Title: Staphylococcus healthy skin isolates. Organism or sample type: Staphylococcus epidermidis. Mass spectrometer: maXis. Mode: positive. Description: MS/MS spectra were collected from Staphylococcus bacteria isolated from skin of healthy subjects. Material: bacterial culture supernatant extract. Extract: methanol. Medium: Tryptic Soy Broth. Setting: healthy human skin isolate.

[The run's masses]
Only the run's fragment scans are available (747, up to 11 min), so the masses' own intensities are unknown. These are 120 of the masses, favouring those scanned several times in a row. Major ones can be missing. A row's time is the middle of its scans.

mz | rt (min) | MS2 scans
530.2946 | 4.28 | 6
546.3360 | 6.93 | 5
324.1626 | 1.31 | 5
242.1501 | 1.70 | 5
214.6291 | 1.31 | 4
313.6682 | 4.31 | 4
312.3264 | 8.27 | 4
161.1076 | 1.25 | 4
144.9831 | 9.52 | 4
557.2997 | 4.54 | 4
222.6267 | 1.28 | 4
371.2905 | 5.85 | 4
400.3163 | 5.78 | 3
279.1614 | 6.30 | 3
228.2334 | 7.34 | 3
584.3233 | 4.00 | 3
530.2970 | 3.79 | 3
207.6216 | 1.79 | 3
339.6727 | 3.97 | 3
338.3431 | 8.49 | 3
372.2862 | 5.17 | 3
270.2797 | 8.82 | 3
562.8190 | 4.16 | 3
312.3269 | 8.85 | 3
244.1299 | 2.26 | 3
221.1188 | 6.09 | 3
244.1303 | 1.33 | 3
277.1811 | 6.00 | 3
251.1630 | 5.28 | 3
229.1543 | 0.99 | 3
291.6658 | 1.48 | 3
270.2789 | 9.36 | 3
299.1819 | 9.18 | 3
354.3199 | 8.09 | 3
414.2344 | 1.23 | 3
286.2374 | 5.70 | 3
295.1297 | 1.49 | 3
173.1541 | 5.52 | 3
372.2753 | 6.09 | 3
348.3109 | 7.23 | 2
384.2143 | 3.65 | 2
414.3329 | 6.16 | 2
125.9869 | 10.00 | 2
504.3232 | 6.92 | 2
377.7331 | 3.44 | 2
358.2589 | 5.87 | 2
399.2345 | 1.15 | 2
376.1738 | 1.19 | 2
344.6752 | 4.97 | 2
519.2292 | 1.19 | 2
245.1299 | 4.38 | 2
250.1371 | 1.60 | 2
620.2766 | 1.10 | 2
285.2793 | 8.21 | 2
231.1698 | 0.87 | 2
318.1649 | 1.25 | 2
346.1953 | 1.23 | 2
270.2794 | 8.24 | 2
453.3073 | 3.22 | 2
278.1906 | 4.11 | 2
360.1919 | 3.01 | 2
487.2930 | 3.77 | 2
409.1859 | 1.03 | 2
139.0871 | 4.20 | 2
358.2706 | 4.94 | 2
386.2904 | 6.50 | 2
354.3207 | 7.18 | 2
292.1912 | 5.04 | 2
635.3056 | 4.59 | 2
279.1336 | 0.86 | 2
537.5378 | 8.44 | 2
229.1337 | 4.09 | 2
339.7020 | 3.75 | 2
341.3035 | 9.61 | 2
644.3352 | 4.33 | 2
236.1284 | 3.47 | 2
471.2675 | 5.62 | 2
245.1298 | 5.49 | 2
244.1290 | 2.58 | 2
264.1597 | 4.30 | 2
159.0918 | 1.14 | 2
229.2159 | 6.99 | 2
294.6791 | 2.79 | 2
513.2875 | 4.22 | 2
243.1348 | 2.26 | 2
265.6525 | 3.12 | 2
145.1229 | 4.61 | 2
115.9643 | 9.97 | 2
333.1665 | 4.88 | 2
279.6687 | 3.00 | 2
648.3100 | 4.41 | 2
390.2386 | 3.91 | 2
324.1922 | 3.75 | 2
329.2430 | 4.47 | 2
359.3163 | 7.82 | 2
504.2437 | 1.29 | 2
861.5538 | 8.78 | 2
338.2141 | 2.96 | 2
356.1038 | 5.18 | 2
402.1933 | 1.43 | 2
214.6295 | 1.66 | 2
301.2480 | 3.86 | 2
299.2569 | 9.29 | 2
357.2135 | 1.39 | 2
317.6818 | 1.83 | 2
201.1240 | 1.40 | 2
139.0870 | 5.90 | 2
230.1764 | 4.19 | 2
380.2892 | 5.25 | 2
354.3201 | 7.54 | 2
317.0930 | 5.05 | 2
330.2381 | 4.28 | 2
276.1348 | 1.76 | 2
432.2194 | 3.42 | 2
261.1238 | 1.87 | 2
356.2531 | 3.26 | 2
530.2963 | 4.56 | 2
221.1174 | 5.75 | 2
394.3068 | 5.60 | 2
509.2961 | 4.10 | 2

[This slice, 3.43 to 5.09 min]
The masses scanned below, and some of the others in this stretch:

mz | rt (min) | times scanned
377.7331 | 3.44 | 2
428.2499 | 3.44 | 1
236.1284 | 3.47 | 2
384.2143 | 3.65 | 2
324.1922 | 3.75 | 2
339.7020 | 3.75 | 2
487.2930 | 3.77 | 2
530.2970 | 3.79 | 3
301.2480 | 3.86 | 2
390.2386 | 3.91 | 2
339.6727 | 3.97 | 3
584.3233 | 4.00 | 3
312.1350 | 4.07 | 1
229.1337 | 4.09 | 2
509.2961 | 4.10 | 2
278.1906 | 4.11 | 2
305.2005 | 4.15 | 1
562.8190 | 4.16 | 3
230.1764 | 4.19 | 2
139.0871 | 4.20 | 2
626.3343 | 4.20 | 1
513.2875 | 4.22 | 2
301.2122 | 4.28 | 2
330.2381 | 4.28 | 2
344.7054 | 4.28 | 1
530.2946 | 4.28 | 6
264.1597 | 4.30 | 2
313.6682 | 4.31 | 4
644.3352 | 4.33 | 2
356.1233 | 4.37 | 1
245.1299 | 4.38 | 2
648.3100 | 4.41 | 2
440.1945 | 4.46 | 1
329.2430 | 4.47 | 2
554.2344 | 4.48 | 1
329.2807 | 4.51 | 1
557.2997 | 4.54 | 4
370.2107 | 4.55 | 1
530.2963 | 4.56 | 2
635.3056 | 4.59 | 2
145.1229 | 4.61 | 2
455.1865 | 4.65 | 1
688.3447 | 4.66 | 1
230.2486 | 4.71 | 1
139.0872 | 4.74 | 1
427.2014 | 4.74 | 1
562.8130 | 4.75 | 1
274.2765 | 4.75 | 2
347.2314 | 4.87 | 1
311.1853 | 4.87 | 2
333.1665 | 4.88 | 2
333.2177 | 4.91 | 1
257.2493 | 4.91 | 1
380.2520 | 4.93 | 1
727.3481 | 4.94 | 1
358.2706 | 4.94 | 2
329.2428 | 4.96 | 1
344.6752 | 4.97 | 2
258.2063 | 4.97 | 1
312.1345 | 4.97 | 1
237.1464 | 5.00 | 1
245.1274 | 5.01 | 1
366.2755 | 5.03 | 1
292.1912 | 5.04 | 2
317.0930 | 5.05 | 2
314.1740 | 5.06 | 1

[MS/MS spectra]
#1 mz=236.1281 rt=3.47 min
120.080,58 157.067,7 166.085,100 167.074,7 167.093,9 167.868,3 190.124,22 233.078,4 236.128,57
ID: Ion formula probably C13H18NO3+. Estimated probability 0.81. Likely class: Carboxylic acids and derivatives.
Possible structures for C13H17NO3 [M+H]+ (probability):
2-(2-methylpropanoylamino)-3-phenylpropanoic acid, CC(C)C(=O)NC(Cc1ccccc1)C(=O)O, p=29%
Phe-C4:0, CCCC(=O)NC(Cc1ccccc1)C(=O)O, p=16%
none of these, p=55%

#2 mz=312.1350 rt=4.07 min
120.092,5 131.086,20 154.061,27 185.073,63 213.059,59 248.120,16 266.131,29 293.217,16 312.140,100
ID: Mass differences fit CH2O2 to 266.131, CH2O2 + H2O to 248.120. Candidate ion formulas, none certain: C14H22N3O3S+, score 0.38.

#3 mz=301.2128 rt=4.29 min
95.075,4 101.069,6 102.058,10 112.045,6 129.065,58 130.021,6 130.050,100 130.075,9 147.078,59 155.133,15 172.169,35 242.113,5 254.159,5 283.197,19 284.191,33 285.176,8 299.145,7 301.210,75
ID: Assigned ions: 172.169 C10H22NO+, 147.078 C5H11N2O3+, 130.050 C5H8NO3+, 129.065 C5H9N2O2+, 101.069 C4H9N2O+. Ion C15H29N2O4+, likely [M+H]+ of C15H28N2O4; structure open. Estimated probability 0.95. Likely class: Carboxylic acids and derivatives.

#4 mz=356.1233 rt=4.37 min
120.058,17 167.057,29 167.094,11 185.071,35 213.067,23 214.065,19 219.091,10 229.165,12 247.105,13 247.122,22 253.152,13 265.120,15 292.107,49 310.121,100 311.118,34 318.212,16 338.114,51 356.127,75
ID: Fragments: 338.114 C18H16N3O4+, 310.121 C17H16N3O3+. Formula C18H17N3O5 ([M+H]+), rings plus double bonds: 12. No structure assigned.

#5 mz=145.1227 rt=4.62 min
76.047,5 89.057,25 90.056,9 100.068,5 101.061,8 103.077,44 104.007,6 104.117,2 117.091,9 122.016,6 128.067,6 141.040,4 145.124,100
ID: Mass differences fit C2H4 to 117.091, C3H6 to 103.077. Ion C8H17O2+, likely [M+H]+ of C8H16O2; structure open.

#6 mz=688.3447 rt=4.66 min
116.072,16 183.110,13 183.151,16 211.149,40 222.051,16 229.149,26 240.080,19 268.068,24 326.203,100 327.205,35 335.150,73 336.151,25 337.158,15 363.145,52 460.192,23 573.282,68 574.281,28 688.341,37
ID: Ion formula probably C36H46N7O7+. Estimated probability 0.51.

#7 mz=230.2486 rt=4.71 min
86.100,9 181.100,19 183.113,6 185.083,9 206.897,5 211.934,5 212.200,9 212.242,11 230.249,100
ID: Ion formula probably C14H32NO+. This scan alone may not settle the call.

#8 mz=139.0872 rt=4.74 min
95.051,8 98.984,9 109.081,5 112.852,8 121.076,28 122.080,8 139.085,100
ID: Mass differences fit H2O to 121.076. Ion formula probably C7H11N2O+.

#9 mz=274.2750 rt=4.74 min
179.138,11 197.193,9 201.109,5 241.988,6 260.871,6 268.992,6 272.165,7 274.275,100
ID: Ion formula probably C16H36NO2+. This scan alone may not settle the call.

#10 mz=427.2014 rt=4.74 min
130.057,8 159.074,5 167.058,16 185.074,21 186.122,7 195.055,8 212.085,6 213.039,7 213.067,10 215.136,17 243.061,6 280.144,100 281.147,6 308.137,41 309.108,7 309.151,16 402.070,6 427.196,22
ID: Ion formula probably C22H27N4O5+. This scan alone may not settle the call. Estimated probability 0.73.

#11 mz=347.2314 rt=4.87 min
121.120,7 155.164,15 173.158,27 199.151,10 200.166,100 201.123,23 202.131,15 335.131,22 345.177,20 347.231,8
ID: Candidate ion formulas, none certain: C20H31N2O3+, score 0.13.

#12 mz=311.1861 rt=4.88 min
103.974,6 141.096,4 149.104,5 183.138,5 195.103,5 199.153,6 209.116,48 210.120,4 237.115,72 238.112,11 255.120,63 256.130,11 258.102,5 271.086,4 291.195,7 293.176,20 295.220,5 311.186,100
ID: Mass differences fit H2O to 293.176. Ion C17H27O5+, likely [M+H]+ of C17H26O5; structure open. This scan alone may not settle the call. Estimated probability 0.78.

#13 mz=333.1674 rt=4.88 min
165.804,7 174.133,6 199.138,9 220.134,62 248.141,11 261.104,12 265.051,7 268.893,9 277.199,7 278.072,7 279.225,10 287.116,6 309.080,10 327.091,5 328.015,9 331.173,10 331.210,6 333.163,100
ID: Appears at about the same time as scan 12, and together they fit one molecule, C17H26O5, as [M+H]+ there and [M+Na]+ here. So this ion is probably C17H26NaO5+.

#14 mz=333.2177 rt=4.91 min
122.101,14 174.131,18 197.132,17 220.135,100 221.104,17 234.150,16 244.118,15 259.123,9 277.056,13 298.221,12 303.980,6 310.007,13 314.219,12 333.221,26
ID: Ion C19H29N2O3+, likely [M+H]+ of C19H28N2O3; structure open. This scan alone may not settle the call. Estimated probability 0.72.

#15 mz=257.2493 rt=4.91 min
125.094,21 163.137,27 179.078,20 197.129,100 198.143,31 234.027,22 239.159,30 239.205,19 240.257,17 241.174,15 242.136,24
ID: Ion formula probably C16H33O2+. This scan alone may not settle the call. Much of the strong signal is not assigned to this ion.

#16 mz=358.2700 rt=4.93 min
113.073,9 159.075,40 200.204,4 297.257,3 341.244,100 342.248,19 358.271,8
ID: Level 3: C18H35N3O4 | [M+H]+ | Citrulline-C12:0 or isomer | CCCCCCCCCCCC(=O)NC(CCCNC(N)=O)C(=O)O Chain isomers are possible.

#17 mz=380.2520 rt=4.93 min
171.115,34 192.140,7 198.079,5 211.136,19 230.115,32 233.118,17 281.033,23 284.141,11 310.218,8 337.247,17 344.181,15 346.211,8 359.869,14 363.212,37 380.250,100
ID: Appears at about the same time as scan 16, and the two masses fit one molecule, C18H35N3O4, as [M+H]+ there and [M+Na]+ here. So this ion is probably C18H35N3NaO4+.

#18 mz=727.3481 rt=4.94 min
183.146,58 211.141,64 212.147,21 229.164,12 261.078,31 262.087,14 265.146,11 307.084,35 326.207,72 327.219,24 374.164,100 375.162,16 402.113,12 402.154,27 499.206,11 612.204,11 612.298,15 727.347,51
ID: Unassigned.

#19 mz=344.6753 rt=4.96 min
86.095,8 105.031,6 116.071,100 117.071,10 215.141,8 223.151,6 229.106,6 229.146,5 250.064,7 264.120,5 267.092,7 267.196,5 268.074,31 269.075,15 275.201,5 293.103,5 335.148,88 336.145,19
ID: Fragments with one fitting formula: 116.071 C5H10NO2+, 86.095 C5H12N+.

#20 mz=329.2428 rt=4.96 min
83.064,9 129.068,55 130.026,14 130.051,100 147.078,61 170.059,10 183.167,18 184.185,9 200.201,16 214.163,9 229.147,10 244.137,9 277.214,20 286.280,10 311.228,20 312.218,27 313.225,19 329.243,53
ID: Mass differences fit NH3 to 312.218, C5H7NO3 to 200.201. [M+H]+ of C17H32N2O4; probably 5-amino-2-(dodecanoylamino)-5-oxopentanoic acid, CCCCCCCCCCCC(=O)NC(CCC(N)=O)C(=O)O or a near isomer. Estimated probability 0.75. Likely class: Carboxylic acids and derivatives.
Possible structures for C17H32N2O4 [M+H]+ (probability):
5-amino-2-(dodecanoylamino)-5-oxopentanoic acid, CCCCCCCCCCCC(=O)NC(CCC(N)=O)C(=O)O, p=34%
none of these, p=66%

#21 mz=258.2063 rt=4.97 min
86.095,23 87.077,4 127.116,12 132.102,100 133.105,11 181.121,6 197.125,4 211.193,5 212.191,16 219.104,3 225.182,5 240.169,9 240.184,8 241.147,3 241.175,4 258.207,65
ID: Ion C14H28NO3+, likely [M+H]+ of C14H27NO3; structure open. Estimated probability 0.92. Likely class: Carboxylic acids and derivatives. This scan alone may not settle the call.

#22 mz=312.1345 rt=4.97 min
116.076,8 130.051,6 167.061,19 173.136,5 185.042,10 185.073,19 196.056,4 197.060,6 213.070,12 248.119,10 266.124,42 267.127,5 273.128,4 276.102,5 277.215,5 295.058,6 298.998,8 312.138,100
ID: Mass differences fit CH2O2 + H2O to 248.119. Ion formula probably C17H18N3O3+. This scan alone may not settle the call.

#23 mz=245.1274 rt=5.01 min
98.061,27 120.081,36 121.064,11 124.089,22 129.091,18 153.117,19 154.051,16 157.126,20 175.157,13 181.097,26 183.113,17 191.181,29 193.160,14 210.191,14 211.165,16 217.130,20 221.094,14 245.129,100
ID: Ion formula probably C14H17N2O2+. This scan alone may not settle the call.

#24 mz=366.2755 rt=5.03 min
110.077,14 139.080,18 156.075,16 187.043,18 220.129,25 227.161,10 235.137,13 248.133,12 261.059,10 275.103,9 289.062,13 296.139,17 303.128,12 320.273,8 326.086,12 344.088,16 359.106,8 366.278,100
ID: Mass differences fit CH2O2 to 320.273. The ion is C20H36N3O3+. This scan alone may not settle the call.

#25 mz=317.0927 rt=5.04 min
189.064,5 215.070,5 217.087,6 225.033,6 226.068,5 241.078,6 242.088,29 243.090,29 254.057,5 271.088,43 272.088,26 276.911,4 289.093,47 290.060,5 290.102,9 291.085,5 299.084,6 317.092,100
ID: Mass differences fit H2O to 299.084, CH2O2 to 271.088, C2H2O3 to 243.090. The ion is C19H13N2O3+. This scan alone may not settle the call.

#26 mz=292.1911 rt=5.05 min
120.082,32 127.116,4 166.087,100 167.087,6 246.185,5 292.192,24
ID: Tentatively Phe-C8:0, CCCCCCCC(=O)NC(Cc1ccccc1)C(=O)O (C17H25NO3, [M+H]+). Estimated probability 0.54. Likely class: Carboxylic acids and derivatives.
Possible structures for C17H25NO3 [M+H]+ (probability):
Phe-C8:0, CCCCCCCC(=O)NC(Cc1ccccc1)C(=O)O, p=54%
none of these, p=46%

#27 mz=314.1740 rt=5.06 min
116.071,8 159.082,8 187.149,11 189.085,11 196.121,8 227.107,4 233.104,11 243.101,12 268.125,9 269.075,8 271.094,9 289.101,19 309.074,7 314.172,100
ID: Elutes with scan 26, and together they fit one molecule, C17H25NO3, as [M+H]+ there and [M+Na]+ here. So this ion is probably C17H25NNaO3+.

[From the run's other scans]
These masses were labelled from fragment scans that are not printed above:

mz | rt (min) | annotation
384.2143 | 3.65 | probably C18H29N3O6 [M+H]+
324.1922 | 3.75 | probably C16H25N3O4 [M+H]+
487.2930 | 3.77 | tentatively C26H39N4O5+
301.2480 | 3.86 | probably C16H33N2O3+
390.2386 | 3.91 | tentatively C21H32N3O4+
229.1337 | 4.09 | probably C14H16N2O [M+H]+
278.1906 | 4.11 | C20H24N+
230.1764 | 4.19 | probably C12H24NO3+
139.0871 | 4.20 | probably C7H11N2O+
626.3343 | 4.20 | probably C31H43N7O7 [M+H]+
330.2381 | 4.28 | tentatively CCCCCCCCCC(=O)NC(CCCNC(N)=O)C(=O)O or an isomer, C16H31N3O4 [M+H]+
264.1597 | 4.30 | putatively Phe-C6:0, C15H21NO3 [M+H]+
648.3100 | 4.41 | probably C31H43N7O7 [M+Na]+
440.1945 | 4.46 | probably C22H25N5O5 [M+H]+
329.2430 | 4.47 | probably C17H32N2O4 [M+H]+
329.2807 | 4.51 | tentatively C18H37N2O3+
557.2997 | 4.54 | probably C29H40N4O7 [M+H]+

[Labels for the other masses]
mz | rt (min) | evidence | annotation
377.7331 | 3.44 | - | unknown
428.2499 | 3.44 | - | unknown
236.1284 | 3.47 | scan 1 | tentatively C13H18NO3+
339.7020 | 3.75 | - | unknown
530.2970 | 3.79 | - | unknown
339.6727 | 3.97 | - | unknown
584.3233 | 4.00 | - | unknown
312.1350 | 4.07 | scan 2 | unknown
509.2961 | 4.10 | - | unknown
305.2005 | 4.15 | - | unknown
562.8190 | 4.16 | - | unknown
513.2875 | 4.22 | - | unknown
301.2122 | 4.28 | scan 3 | probably C15H28N2O4 [M+H]+
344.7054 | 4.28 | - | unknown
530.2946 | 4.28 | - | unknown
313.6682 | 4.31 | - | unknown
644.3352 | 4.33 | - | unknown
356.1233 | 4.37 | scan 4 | probably C18H17N3O5 [M+H]+
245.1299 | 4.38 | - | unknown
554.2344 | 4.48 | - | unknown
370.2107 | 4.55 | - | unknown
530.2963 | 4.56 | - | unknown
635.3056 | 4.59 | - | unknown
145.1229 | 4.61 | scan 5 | probably C8H16O2 [M+H]+
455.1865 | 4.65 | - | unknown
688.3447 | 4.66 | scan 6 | tentatively C36H46N7O7+
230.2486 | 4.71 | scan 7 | tentatively C14H32NO+
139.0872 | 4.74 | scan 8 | tentatively C7H11N2O+
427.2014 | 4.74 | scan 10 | tentatively C22H27N4O5+
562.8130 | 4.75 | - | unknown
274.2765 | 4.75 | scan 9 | tentatively C16H36NO2+
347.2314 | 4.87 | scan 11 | unknown
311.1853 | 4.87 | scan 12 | probably C17H26O5 [M+H]+
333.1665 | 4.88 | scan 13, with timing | probably [M+Na]+ of the molecule that gives 311.1853 (C17H26O5)
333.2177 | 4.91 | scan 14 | probably C19H28N2O3 [M+H]+
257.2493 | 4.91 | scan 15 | tentatively C16H33O2+ (the spectrum may be mixed)
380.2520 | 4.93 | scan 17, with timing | probably [M+Na]+ of the molecule that gives 358.2706 (tentatively Citrulline-C12:0 or an isomer)
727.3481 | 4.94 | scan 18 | unknown
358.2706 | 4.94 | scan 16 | tentatively Citrulline-C12:0 or an isomer, C18H35N3O4 [M+H]+
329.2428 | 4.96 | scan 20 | likely 5-amino-2-(dodecanoylamino)-5-oxopentanoic acid or an isomer, C17H32N2O4 [M+H]+
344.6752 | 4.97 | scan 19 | unknown
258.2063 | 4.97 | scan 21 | probably C14H27NO3 [M+H]+
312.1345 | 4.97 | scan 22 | tentatively C17H18N3O3+
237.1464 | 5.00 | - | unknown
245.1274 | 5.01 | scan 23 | tentatively C14H17N2O2+
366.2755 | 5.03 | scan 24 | probably C20H36N3O3+
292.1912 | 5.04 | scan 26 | tentatively Phe-C8:0, C17H25NO3 [M+H]+
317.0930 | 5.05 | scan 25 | probably C19H13N2O3+
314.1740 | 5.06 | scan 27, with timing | probably [M+Na]+ of the molecule that gives 292.1912 (tentatively Phe-C8:0)

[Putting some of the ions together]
- At 4.87 min, 2 masses probably come from one molecule, C17H26O5: 311.1853 [M+H]+ and 333.1665 [M+Na]+.
- At 4.94 min, 2 masses probably come from one molecule, tentatively Citrulline-C12:0 or an isomer (C18H35N3O4): 358.2706 [M+H]+ and 380.2520 [M+Na]+.
- At 5.04 min, 2 masses probably come from one molecule, tentatively Phe-C8:0 (C17H25NO3): 292.1912 [M+H]+ and 314.1740 [M+Na]+.